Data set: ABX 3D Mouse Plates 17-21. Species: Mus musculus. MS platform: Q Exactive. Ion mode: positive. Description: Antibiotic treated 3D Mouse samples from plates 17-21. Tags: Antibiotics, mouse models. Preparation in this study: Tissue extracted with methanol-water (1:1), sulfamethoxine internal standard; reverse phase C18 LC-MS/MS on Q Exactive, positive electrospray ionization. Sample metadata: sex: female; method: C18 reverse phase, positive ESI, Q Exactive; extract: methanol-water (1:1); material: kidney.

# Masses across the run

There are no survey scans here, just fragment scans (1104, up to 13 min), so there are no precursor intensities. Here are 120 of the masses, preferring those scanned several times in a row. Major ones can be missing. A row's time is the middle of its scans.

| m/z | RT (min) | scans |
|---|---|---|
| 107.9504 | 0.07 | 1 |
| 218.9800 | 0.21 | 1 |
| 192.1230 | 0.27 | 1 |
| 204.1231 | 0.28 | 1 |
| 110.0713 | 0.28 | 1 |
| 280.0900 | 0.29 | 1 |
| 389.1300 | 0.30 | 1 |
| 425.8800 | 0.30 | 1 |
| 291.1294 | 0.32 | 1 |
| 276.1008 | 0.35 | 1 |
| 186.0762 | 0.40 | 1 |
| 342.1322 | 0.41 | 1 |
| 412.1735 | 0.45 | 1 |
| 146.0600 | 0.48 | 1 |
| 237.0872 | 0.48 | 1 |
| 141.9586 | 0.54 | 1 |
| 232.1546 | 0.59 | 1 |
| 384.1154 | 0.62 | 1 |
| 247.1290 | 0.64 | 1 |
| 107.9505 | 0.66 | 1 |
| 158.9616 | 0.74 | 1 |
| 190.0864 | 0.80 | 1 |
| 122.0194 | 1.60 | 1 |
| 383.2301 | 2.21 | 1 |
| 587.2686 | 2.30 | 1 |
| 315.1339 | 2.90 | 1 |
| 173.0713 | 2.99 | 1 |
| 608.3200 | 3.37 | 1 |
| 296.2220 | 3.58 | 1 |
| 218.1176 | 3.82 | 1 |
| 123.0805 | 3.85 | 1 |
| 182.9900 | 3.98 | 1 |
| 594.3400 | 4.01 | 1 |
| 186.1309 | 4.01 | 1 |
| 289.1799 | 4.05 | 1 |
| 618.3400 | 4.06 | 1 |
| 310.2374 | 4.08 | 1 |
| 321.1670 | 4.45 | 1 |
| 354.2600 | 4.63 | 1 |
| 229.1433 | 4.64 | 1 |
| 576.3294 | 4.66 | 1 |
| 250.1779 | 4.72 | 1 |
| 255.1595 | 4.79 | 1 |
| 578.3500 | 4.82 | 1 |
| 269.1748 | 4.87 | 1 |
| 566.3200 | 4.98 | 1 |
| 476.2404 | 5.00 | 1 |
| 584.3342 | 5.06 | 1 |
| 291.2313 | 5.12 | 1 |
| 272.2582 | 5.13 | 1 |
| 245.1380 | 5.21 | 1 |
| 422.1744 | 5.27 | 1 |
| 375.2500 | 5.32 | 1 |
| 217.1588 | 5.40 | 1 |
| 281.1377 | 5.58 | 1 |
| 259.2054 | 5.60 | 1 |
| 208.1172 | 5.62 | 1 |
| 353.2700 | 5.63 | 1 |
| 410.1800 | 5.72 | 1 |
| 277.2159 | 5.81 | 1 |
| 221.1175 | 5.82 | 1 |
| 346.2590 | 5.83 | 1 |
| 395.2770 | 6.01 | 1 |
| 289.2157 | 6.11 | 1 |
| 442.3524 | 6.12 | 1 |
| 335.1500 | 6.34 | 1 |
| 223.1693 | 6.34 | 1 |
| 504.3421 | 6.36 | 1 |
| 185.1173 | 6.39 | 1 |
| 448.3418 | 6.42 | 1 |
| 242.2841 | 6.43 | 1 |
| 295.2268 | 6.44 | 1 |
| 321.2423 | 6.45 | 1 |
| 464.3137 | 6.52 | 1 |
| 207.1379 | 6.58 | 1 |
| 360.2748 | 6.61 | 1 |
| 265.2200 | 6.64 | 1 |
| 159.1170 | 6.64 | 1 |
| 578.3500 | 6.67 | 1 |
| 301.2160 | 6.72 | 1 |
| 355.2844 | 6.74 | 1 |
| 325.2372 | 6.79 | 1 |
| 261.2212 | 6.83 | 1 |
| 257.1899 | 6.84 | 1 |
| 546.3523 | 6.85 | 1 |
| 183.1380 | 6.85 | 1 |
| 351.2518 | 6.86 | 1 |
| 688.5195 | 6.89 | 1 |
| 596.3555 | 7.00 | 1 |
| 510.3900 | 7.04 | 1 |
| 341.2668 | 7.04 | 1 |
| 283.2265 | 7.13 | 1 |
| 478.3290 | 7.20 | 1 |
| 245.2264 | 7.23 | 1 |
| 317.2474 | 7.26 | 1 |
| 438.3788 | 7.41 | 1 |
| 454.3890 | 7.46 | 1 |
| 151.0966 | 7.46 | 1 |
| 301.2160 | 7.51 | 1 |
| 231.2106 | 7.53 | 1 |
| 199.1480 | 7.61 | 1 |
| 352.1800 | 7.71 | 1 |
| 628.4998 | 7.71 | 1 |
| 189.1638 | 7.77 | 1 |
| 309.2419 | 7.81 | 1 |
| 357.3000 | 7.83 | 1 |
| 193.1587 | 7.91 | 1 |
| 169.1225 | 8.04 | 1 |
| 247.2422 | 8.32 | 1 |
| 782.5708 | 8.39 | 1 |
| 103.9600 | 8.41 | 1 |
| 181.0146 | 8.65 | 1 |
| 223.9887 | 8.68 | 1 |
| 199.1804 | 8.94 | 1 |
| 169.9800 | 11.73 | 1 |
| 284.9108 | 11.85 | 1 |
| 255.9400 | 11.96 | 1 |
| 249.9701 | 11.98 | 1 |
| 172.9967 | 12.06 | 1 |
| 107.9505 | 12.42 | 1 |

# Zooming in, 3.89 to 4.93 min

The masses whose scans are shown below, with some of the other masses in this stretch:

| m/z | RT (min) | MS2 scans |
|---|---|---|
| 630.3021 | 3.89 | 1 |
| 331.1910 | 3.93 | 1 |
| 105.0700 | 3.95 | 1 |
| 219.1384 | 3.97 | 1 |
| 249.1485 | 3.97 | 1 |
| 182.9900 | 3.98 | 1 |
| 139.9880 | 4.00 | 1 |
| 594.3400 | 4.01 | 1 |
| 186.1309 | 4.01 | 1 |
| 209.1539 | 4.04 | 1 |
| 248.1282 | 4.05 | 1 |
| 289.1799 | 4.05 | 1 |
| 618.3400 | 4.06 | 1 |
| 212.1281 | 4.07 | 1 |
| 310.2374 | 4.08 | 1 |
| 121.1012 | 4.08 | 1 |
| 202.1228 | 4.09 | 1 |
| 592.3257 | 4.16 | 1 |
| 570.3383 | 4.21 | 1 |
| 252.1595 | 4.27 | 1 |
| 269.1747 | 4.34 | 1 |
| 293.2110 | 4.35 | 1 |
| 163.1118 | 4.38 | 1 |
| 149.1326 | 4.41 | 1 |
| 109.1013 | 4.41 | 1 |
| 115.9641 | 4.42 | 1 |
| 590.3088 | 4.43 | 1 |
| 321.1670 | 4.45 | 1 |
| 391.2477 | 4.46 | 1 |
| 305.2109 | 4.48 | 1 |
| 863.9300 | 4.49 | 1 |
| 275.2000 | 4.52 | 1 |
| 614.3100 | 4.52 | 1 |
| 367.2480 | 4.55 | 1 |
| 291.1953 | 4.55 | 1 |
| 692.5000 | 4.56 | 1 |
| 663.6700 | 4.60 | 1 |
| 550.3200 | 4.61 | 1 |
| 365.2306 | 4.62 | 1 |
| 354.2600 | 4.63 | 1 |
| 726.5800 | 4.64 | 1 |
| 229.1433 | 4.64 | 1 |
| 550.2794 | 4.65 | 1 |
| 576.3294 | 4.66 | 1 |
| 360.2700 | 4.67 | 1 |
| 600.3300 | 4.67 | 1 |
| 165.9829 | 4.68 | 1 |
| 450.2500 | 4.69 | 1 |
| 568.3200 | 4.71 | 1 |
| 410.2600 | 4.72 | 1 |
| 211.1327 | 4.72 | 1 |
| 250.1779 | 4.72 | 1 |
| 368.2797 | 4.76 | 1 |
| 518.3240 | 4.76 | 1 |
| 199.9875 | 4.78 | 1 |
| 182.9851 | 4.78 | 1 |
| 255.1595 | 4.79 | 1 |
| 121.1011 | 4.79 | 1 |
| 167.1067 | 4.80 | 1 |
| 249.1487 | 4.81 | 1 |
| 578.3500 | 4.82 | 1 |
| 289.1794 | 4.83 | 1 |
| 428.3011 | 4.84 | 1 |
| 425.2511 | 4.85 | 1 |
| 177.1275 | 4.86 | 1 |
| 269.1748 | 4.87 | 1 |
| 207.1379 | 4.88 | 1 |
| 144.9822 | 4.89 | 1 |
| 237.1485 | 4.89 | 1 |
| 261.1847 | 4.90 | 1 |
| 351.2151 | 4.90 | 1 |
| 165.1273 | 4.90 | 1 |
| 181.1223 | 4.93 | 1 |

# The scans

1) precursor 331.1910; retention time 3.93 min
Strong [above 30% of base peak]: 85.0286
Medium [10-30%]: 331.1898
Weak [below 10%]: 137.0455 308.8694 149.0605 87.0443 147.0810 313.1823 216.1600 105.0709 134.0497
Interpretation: Ion formula probably C20H27O4+.
Peak formulas, by exact mass: 85.0286: C4H5O2+; 87.0443: C4H7O2+; 105.0709: C8H9+; 147.0810: C10H11O+; 149.0605: C9H9O2+; 331.1898: precursor
Structure candidates for C20H26O4 [M+H]+, most likely first: CC(=O)C1C(=O)CC(C)(O)C(C(C)=O)C1c1ccc(C(C)C)cc1 11%; Penicillipyrone B, Cc1cc(=O)c2c(o1)OC1C(CCC3C(C)(C)C(=O)CCC13C)C2 6%; CC=CCC1CC(O)C(C)CC=CCc2cccc(O)c2C(=O)O1 5%; not listed 78%

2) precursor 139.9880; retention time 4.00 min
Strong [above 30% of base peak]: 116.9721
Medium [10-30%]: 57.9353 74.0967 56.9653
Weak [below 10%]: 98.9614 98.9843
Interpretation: Likely inorganic or metal-containing ion.

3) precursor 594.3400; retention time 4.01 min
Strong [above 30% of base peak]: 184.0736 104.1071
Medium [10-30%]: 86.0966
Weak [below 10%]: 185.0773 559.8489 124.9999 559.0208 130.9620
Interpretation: Ion formula probably C28H53NO10P+. A better scan would help confirm this.
Peak formulas, by exact mass: 86.0966: C5H12N+; 104.1071: C5H14NO+; 124.9999: C2H6O4P+; 184.0736: C5H15NO4P+

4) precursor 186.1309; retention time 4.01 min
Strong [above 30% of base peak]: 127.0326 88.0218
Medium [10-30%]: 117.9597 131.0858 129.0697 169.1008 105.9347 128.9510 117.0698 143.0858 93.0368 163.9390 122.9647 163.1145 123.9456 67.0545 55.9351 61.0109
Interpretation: Fragments with one fitting formula: 67.0545 C5H7+. Formula: undetermined. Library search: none.

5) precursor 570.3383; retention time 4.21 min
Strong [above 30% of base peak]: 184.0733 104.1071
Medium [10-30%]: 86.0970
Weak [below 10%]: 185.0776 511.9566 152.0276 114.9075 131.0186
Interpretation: Tentatively the lipid LPC 18:1;O3 (C26H52NO10P, [M+H]+).
Peak formulas, by exact mass: 86.0970: C5H12N+; 104.1071: C5H14NO+; 184.0733: C5H15NO4P+

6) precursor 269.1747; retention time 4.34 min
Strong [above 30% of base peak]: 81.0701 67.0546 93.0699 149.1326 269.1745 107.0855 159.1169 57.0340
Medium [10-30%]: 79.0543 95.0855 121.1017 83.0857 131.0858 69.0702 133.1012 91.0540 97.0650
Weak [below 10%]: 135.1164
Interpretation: Composition C15H25O4+; not identified further.
Peak formulas, by exact mass: 57.0340: C3H5O+; 67.0546: C5H7+; 69.0702: C5H9+; 79.0543: C6H7+; 81.0701: C6H9+; 83.0857: C6H11+; 91.0540: C7H7+; 93.0699: C7H9+; 95.0855: C7H11+; 97.0650: C6H9O+; 107.0855: C8H11+; 121.1017: C9H13+; 131.0858: C10H11+; 133.1012: C10H13+; 135.1164: C10H15+; 149.1326: C11H17+; 159.1169: C12H15+; 269.1745: precursor

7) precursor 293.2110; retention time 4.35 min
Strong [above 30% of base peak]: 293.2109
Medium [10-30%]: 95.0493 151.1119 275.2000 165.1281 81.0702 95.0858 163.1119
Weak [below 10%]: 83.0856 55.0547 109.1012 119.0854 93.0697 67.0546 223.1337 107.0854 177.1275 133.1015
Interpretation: Composition C18H29O3+; not identified further.
Peak formulas, by exact mass: 55.0547: C4H7+; 67.0546: C5H7+; 81.0702: C6H9+; 83.0856: C6H11+; 93.0697: C7H9+; 95.0493: C6H7O+; 95.0858: C7H11+; 107.0854: C8H11+; 109.1012: C8H13+; 119.0854: C9H11+; 133.1015: C10H13+; 151.1119: C10H15O+; 163.1119: C11H15O+; 165.1281: C11H17O+; 177.1275: C12H17O+; 223.1337: C13H19O3+; 275.2000: C18H27O2+; 293.2109: precursor

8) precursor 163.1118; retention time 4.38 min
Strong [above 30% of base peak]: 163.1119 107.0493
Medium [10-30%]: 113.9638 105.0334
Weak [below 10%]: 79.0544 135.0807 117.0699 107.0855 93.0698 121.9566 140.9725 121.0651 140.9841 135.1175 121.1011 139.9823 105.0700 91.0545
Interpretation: Composition C11H15O+; not identified further.
Peak formulas, by exact mass: 79.0544: C6H7+; 91.0545: C7H7+; 93.0698: C7H9+; 105.0334: C7H5O+; 105.0700: C8H9+; 107.0493: C7H7O+; 107.0855: C8H11+; 117.0699: C9H9+; 121.0651: C8H9O+; 121.1011: C9H13+; 135.0807: C9H11O+; 135.1175: C10H15+; 163.1119: precursor

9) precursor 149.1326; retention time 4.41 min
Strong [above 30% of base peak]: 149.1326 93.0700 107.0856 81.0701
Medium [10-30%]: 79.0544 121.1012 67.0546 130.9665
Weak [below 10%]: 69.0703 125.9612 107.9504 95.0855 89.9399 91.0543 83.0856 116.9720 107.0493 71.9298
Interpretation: Composition C11H17+; not identified further.
Peak formulas, by exact mass: 67.0546: C5H7+; 69.0703: C5H9+; 79.0544: C6H7+; 81.0701: C6H9+; 83.0856: C6H11+; 91.0543: C7H7+; 93.0700: C7H9+; 95.0855: C7H11+; 107.0856: C8H11+; 121.1012: C9H13+; 149.1326: precursor

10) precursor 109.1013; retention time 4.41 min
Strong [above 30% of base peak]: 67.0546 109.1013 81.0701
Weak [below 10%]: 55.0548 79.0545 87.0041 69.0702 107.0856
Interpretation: Composition C8H13+; not identified further.
Peak formulas, by exact mass: 55.0548: C4H7+; 67.0546: C5H7+; 69.0702: C5H9+; 79.0545: C6H7+; 81.0701: C6H9+; 109.1013: precursor

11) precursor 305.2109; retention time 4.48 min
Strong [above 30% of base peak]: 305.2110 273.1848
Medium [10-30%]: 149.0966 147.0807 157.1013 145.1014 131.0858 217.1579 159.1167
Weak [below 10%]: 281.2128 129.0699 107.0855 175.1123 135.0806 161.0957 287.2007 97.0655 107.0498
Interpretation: Composition C19H29O3+; not identified further.
Peak formulas, by exact mass: 97.0655: C6H9O+; 107.0498: C7H7O+; 107.0855: C8H11+; 129.0699: C10H9+; 131.0858: C10H11+; 135.0806: C9H11O+; 145.1014: C11H13+; 147.0807: C10H11O+; 149.0966: C10H13O+; 157.1013: C12H13+; 159.1167: C12H15+; 161.0957: C11H13O+; 175.1123: C12H15O+; 217.1579: C15H21O+; 273.1848: C18H25O2+; 287.2007: C19H27O2+; 305.2110: precursor

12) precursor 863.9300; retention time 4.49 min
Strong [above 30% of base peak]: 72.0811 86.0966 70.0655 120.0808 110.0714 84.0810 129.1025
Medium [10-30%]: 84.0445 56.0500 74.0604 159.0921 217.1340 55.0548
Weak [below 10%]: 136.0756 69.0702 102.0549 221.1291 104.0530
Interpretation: Fragments with one fitting formula: 159.0921 C10H11N2+, 136.0756 C8H10NO+, 129.1025 C6H13N2O+, 120.0808 C8H10N+, 110.0714 C5H8N3+, 102.0549 C4H8NO2+, 86.0966 C5H12N+, 84.0810 C5H10N+, 84.0445 C4H6NO+, 74.0604 C3H8NO+, 72.0811 C4H10N+, 70.0655 C4H8N+, 69.0702 C5H9+, 56.0500 C3H6N+, 55.0548 C4H7+. Often a marker: 120.0808 (phenylalanine immonium), 110.0714 (histidine immonium), 86.0966 (leucine or isoleucine immonium); isomers are possible. Formula: undetermined. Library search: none.

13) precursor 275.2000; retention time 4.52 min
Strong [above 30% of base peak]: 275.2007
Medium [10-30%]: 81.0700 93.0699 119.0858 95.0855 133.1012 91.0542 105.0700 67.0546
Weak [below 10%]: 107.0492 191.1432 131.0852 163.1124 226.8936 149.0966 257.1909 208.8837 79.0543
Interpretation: Composition C18H27O2+; not identified further.
Peak formulas, by exact mass: 67.0546: C5H7+; 79.0543: C6H7+; 81.0700: C6H9+; 91.0542: C7H7+; 93.0699: C7H9+; 95.0855: C7H11+; 105.0700: C8H9+; 107.0492: C7H7O+; 119.0858: C9H11+; 131.0852: C10H11+; 133.1012: C10H13+; 149.0966: C10H13O+; 163.1124: C11H15O+; 191.1432: C13H19O+; 257.1909: C18H25O+; 275.2007: precursor

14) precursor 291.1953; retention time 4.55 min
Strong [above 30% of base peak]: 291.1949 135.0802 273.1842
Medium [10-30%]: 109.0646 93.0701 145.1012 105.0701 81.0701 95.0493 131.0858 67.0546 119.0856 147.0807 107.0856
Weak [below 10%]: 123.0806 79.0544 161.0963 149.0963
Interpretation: Composition C18H27O3+; not identified further.
Peak formulas, by exact mass: 67.0546: C5H7+; 79.0544: C6H7+; 81.0701: C6H9+; 93.0701: C7H9+; 95.0493: C6H7O+; 105.0701: C8H9+; 107.0856: C8H11+; 109.0646: C7H9O+; 119.0856: C9H11+; 123.0806: C8H11O+; 131.0858: C10H11+; 135.0802: C9H11O+; 145.1012: C11H13+; 147.0807: C10H11O+; 149.0963: C10H13O+; 161.0963: C11H13O+; 273.1842: C18H25O2+; 291.1949: precursor

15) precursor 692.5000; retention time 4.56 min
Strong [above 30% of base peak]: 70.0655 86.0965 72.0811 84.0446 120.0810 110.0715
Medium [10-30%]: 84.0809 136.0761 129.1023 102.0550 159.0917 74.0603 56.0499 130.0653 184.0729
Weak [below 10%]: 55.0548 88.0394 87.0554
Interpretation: Fragments with one fitting formula: 159.0917 C10H11N2+, 136.0761 C8H10NO+, 130.0653 C9H8N+, 129.1023 C6H13N2O+, 120.0810 C8H10N+, 110.0715 C5H8N3+, 102.0550 C4H8NO2+, 88.0394 C3H6NO2+, 87.0554 C3H7N2O+, 86.0965 C5H12N+, 84.0809 C5H10N+, 84.0446 C4H6NO+, 74.0603 C3H8NO+, 72.0811 C4H10N+, 70.0655 C4H8N+, 56.0499 C3H6N+, 55.0548 C4H7+. Often a marker: 159.0917 (tryptophan immonium), 136.0761 (tyrosine immonium), 120.0810 (phenylalanine immonium); isomers are possible. Ranked ion formulas (unconfirmed): C42H66N3O5+, score 0.14. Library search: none.

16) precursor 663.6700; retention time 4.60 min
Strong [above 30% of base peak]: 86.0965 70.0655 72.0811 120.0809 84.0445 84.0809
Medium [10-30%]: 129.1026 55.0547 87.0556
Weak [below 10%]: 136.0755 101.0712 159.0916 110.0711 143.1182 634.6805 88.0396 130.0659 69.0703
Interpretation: Fragments with one fitting formula: 159.0916 C10H11N2+, 143.1182 C7H15N2O+, 136.0755 C8H10NO+, 129.1026 C6H13N2O+, 120.0809 C8H10N+, 110.0711 C5H8N3+, 101.0712 C4H9N2O+, 88.0396 C3H6NO2+, 87.0556 C3H7N2O+, 86.0965 C5H12N+, 84.0809 C5H10N+, 84.0445 C4H6NO+, 72.0811 C4H10N+, 70.0655 C4H8N+, 69.0703 C5H9+, 55.0547 C4H7+. Often a marker: 120.0809 (phenylalanine immonium), 86.0965 (leucine or isoleucine immonium), 84.0809 (lysine or pipecolate immonium); isomers are possible. Formula: undetermined. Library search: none.

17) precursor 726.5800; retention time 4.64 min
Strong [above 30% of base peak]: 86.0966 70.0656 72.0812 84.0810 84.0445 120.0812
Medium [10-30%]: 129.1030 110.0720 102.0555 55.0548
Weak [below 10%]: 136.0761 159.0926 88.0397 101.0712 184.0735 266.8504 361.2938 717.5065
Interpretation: Fragments with one fitting formula: 136.0761 C8H10NO+, 129.1030 C6H13N2O+, 120.0812 C8H10N+, 102.0555 C4H8NO2+, 101.0712 C4H9N2O+, 88.0397 C3H6NO2+, 86.0966 C5H12N+, 84.0810 C5H10N+, 84.0445 C4H6NO+, 72.0812 C4H10N+, 70.0656 C4H8N+, 55.0548 C4H7+. Often a marker: 120.0812 (phenylalanine immonium), 84.0810 (lysine or pipecolate immonium), 84.0445 (glutamate or glutamine fragment); isomers are possible. Formula: undetermined. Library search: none.

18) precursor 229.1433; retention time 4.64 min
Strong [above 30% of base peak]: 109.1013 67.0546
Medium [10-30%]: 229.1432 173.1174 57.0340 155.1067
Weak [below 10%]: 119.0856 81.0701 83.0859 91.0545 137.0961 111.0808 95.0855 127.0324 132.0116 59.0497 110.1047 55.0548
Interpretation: Likely formula C12H20O4 ([M+H]+, ion C12H21O4+).
Peak formulas, by exact mass: 57.0340: C3H5O+; 59.0497: C3H7O+; 67.0546: C5H7+; 81.0701: C6H9+; 83.0859: C6H11+; 91.0545: C7H7+; 95.0855: C7H11+; 109.1013: C8H13+; 111.0808: C7H11O+; 119.0856: C9H11+; 137.0961: C9H13O+; 155.1067: C9H15O2+; 173.1174: C9H17O3+; 229.1432: precursor

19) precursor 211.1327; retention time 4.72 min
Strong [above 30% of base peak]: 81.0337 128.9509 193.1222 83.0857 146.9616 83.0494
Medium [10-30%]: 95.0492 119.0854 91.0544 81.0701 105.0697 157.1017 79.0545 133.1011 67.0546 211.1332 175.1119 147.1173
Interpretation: Likely formula C12H18O3 ([M+H]+, ion C12H19O3+).
Peak formulas, by exact mass: 67.0546: C5H7+; 79.0545: C6H7+; 81.0337: C5H5O+; 81.0701: C6H9+; 83.0494: C5H7O+; 83.0857: C6H11+; 91.0544: C7H7+; 95.0492: C6H7O+; 105.0697: C8H9+; 119.0854: C9H11+; 133.1011: C10H13+; 147.1173: C11H15+; 157.1017: C12H13+; 175.1119: C12H15O+; 193.1222: C12H17O2+; 211.1332: precursor
Structure candidates for C12H18O3 [M+H]+, most likely first: 2-furan-octanoic acid, O=C(O)CCCCCCCc1ccco1 29%; not listed 71%

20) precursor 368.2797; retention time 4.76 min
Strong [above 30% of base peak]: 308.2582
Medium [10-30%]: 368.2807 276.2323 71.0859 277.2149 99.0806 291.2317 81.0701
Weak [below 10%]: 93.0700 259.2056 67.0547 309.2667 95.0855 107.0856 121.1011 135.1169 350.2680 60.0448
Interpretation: Composition C21H38NO4+; not identified further.
Peak formulas, by exact mass: 60.0448: C2H6NO+; 67.0547: C5H7+; 71.0859: C5H11+; 81.0701: C6H9+; 93.0700: C7H9+; 95.0855: C7H11+; 99.0806: C6H11O+; 107.0856: C8H11+; 121.1011: C9H13+; 135.1169: C10H15+; 259.2056: C18H27O+; 276.2323: C18H30NO+; 277.2149: C18H29O2+; 291.2317: C19H31O2+; 308.2582: C19H34NO2+; 350.2680: C21H36NO3+; 368.2807: precursor

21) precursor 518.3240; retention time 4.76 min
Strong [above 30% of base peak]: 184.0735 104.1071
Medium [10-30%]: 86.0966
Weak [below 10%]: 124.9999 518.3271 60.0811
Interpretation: Lipid: LPC 18:3 (C26H48NO7P, [M+H]+).
Peak formulas, by exact mass: 60.0811: C3H10N+; 86.0966: C5H12N+; 104.1071: C5H14NO+; 124.9999: C2H6O4P+; 184.0735: C5H15NO4P+; 518.3271: precursor

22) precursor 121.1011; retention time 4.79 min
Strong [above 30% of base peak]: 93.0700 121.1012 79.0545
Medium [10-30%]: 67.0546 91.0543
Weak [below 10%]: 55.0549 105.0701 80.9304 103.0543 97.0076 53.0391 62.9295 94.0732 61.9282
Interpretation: Composition C9H13+; not identified further.
Peak formulas, by exact mass: 53.0391: C4H5+; 55.0549: C4H7+; 67.0546: C5H7+; 79.0545: C6H7+; 91.0543: C7H7+; 93.0700: C7H9+; 105.0701: C8H9+; 121.1012: precursor
Structure candidates for C9H14O [M+H-H2O]+, most likely first: cyclonona-2,6-dien-1-ol, OC1C=CCCC=CCC1 6%; nona-3,5,7-trien-2-ol, CC=CC=CC=CC(C)O 3%; not listed 91%

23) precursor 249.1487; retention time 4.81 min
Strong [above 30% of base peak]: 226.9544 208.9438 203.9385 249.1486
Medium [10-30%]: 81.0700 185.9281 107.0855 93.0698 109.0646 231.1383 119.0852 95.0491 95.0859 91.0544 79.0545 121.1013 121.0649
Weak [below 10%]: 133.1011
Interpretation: Composition C15H21O3+; not identified further. A better scan would help confirm this. Much of the strong signal is not assigned to this ion.

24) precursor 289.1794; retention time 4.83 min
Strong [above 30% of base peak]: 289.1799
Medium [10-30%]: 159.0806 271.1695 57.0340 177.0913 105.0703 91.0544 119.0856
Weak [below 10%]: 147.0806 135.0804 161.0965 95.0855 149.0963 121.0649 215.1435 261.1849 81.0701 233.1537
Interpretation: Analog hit: FA 18:4;O | [M+H-H2O]+ | delta +13.9793 | +O -H2. That gives C18H25O3+. Likely change: CH2 oxidized to a carbonyl. Treat the relationship as a lead only.
Peak formulas, by exact mass: 57.0340: C3H5O+; 81.0701: C6H9+; 91.0544: C7H7+; 95.0855: C7H11+; 105.0703: C8H9+; 119.0856: C9H11+; 121.0649: C8H9O+; 135.0804: C9H11O+; 147.0806: C10H11O+; 149.0963: C10H13O+; 159.0806: C11H11O+; 161.0965: C11H13O+; 177.0913: C11H13O2+; 233.1537: C15H21O2+; 271.1695: C18H23O2+; 289.1799: precursor

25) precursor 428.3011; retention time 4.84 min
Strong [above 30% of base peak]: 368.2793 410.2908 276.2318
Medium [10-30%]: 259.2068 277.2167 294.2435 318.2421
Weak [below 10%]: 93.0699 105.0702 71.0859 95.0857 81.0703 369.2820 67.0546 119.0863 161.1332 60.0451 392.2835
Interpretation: Likely formula C23H41NO6 ([M+H]+, ion C23H42NO6+).
Peak formulas, by exact mass: 60.0451: C2H6NO+; 67.0546: C5H7+; 71.0859: C5H11+; 81.0703: C6H9+; 93.0699: C7H9+; 95.0857: C7H11+; 105.0702: C8H9+; 119.0863: C9H11+; 161.1332: C12H17+; 276.2318: C18H30NO+; 277.2167: C18H29O2+; 294.2435: C18H32NO2+; 318.2421: C20H32NO2+; 368.2793: C21H38NO4+; 410.2908: C23H40NO5+

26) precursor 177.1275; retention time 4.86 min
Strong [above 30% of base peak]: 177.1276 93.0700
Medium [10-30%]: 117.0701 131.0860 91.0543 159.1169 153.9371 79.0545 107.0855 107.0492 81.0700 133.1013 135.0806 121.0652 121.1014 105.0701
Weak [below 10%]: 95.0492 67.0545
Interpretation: Composition C12H17O+; not identified further.
Peak formulas, by exact mass: 67.0545: C5H7+; 79.0545: C6H7+; 81.0700: C6H9+; 91.0543: C7H7+; 93.0700: C7H9+; 95.0492: C6H7O+; 105.0701: C8H9+; 107.0492: C7H7O+; 107.0855: C8H11+; 117.0701: C9H9+; 121.0652: C8H9O+; 121.1014: C9H13+; 131.0860: C10H11+; 133.1013: C10H13+; 135.0806: C9H11O+; 159.1169: C12H15+; 177.1276: precursor

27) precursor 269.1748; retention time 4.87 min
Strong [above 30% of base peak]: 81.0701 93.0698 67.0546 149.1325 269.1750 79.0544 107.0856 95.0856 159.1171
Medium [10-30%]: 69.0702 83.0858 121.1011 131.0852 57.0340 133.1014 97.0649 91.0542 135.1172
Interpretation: Composition C15H25O4+; not identified further.
Peak formulas, by exact mass: 57.0340: C3H5O+; 67.0546: C5H7+; 69.0702: C5H9+; 79.0544: C6H7+; 81.0701: C6H9+; 83.0858: C6H11+; 91.0542: C7H7+; 93.0698: C7H9+; 95.0856: C7H11+; 97.0649: C6H9O+; 107.0856: C8H11+; 121.1011: C9H13+; 131.0852: C10H11+; 133.1014: C10H13+; 135.1172: C10H15+; 149.1325: C11H17+; 159.1171: C12H15+; 269.1750: precursor

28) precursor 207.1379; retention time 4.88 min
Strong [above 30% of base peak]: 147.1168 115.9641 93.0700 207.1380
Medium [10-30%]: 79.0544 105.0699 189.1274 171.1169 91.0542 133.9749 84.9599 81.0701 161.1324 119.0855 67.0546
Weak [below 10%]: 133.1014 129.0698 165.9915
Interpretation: Composition C13H19O2+; not identified further.
Peak formulas, by exact mass: 67.0546: C5H7+; 79.0544: C6H7+; 81.0701: C6H9+; 91.0542: C7H7+; 93.0700: C7H9+; 105.0699: C8H9+; 119.0855: C9H11+; 129.0698: C10H9+; 133.1014: C10H13+; 147.1168: C11H15+; 161.1324: C12H17+; 171.1169: C13H15+; 189.1274: C13H17O+; 207.1380: precursor

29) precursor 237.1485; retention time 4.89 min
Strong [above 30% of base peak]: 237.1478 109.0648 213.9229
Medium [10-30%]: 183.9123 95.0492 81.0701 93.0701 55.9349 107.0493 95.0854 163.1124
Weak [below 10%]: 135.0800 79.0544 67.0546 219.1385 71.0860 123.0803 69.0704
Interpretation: Composition C14H21O3+; not identified further.
Peak formulas, by exact mass: 67.0546: C5H7+; 69.0704: C5H9+; 71.0860: C5H11+; 79.0544: C6H7+; 81.0701: C6H9+; 93.0701: C7H9+; 95.0492: C6H7O+; 95.0854: C7H11+; 107.0493: C7H7O+; 109.0648: C7H9O+; 123.0803: C8H11O+; 135.0800: C9H11O+; 163.1124: C11H15O+; 219.1385: C14H19O2+; 237.1478: precursor

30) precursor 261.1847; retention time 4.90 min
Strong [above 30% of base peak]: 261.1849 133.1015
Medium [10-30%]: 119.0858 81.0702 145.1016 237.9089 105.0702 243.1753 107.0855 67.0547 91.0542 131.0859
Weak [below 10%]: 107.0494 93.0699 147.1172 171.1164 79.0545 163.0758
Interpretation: Composition C17H25O2+; not identified further.
Peak formulas, by exact mass: 67.0547: C5H7+; 79.0545: C6H7+; 81.0702: C6H9+; 91.0542: C7H7+; 93.0699: C7H9+; 105.0702: C8H9+; 107.0494: C7H7O+; 107.0855: C8H11+; 119.0858: C9H11+; 131.0859: C10H11+; 133.1015: C10H13+; 145.1016: C11H13+; 147.1172: C11H15+; 163.0758: C10H11O2+; 171.1164: C13H15+; 243.1753: C17H23O+; 261.1849: precursor

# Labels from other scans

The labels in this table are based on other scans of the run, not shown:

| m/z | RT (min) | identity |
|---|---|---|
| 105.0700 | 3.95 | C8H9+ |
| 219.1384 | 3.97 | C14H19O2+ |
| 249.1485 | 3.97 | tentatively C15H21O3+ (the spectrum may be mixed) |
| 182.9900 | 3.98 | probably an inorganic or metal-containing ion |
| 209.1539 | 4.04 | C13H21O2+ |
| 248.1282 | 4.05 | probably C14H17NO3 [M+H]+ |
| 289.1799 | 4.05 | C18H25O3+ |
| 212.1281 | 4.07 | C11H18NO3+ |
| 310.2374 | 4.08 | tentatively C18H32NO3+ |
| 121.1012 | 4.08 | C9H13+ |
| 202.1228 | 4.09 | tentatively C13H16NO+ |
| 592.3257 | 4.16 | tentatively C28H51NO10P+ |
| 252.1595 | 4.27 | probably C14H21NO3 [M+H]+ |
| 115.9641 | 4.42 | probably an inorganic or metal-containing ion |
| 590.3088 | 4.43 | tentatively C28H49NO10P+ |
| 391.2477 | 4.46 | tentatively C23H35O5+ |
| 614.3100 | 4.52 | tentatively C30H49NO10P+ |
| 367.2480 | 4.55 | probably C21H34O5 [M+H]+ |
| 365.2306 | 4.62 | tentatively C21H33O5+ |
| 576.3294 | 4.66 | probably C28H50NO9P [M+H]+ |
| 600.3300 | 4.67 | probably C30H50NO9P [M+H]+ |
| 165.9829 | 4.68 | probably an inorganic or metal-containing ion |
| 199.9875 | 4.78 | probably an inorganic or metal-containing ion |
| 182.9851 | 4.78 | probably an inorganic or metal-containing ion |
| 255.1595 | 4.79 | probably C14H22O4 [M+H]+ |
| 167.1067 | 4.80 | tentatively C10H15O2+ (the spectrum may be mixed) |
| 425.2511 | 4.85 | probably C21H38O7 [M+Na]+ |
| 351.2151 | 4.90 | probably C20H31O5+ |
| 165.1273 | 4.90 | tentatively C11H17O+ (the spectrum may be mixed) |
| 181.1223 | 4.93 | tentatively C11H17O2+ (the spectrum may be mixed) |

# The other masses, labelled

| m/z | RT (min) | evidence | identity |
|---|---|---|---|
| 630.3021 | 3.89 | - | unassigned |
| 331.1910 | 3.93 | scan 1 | tentatively C20H27O4+ |
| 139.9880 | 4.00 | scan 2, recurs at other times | probably an inorganic or metal-containing ion (perhaps background, or a peak's tail) |
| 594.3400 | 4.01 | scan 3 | tentatively C28H53NO10P+ |
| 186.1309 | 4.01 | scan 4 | unassigned |
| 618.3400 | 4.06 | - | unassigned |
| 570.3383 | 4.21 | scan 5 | tentatively LPC 18:1;O3, C26H52NO10P [M+H]+ |
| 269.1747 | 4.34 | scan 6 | C15H25O4+ |
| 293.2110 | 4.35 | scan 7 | C18H29O3+ |
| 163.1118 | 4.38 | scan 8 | C11H15O+ |
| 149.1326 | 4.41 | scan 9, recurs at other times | C11H17+ (perhaps background, or a peak's tail) |
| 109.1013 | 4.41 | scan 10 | C8H13+ |
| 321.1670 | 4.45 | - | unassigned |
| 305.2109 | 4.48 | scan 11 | C19H29O3+ |
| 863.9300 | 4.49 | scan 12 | unassigned |
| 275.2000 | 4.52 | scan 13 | C18H27O2+ |
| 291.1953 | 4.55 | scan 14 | C18H27O3+ |
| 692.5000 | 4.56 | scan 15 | unassigned |
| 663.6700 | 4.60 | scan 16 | unassigned |
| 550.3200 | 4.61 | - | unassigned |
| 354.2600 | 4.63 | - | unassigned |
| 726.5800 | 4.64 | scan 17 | unassigned |
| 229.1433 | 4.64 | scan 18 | probably C12H20O4 [M+H]+ |
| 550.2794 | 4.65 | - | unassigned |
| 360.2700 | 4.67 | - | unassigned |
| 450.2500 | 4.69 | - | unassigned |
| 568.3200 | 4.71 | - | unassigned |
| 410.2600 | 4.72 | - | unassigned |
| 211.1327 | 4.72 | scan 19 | probably C12H18O3 [M+H]+ |
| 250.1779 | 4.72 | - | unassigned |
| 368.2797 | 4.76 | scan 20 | C21H38NO4+ |
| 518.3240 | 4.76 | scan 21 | LPC 18:3, C26H48NO7P [M+H]+ |
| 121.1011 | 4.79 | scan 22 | C9H13+ |
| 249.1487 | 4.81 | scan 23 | probably C15H21O3+ (the spectrum may be mixed) |
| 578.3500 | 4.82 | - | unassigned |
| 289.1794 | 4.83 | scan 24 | C18H25O3+ |
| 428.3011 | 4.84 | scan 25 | probably C23H41NO6 [M+H]+ |
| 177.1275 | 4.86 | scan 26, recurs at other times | C12H17O+ (perhaps background, or a peak's tail) |
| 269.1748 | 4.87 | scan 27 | C15H25O4+ |
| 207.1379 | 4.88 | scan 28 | C13H19O2+ |
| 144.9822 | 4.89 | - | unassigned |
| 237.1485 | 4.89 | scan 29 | C14H21O3+ |
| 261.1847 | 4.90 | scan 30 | C17H25O2+ |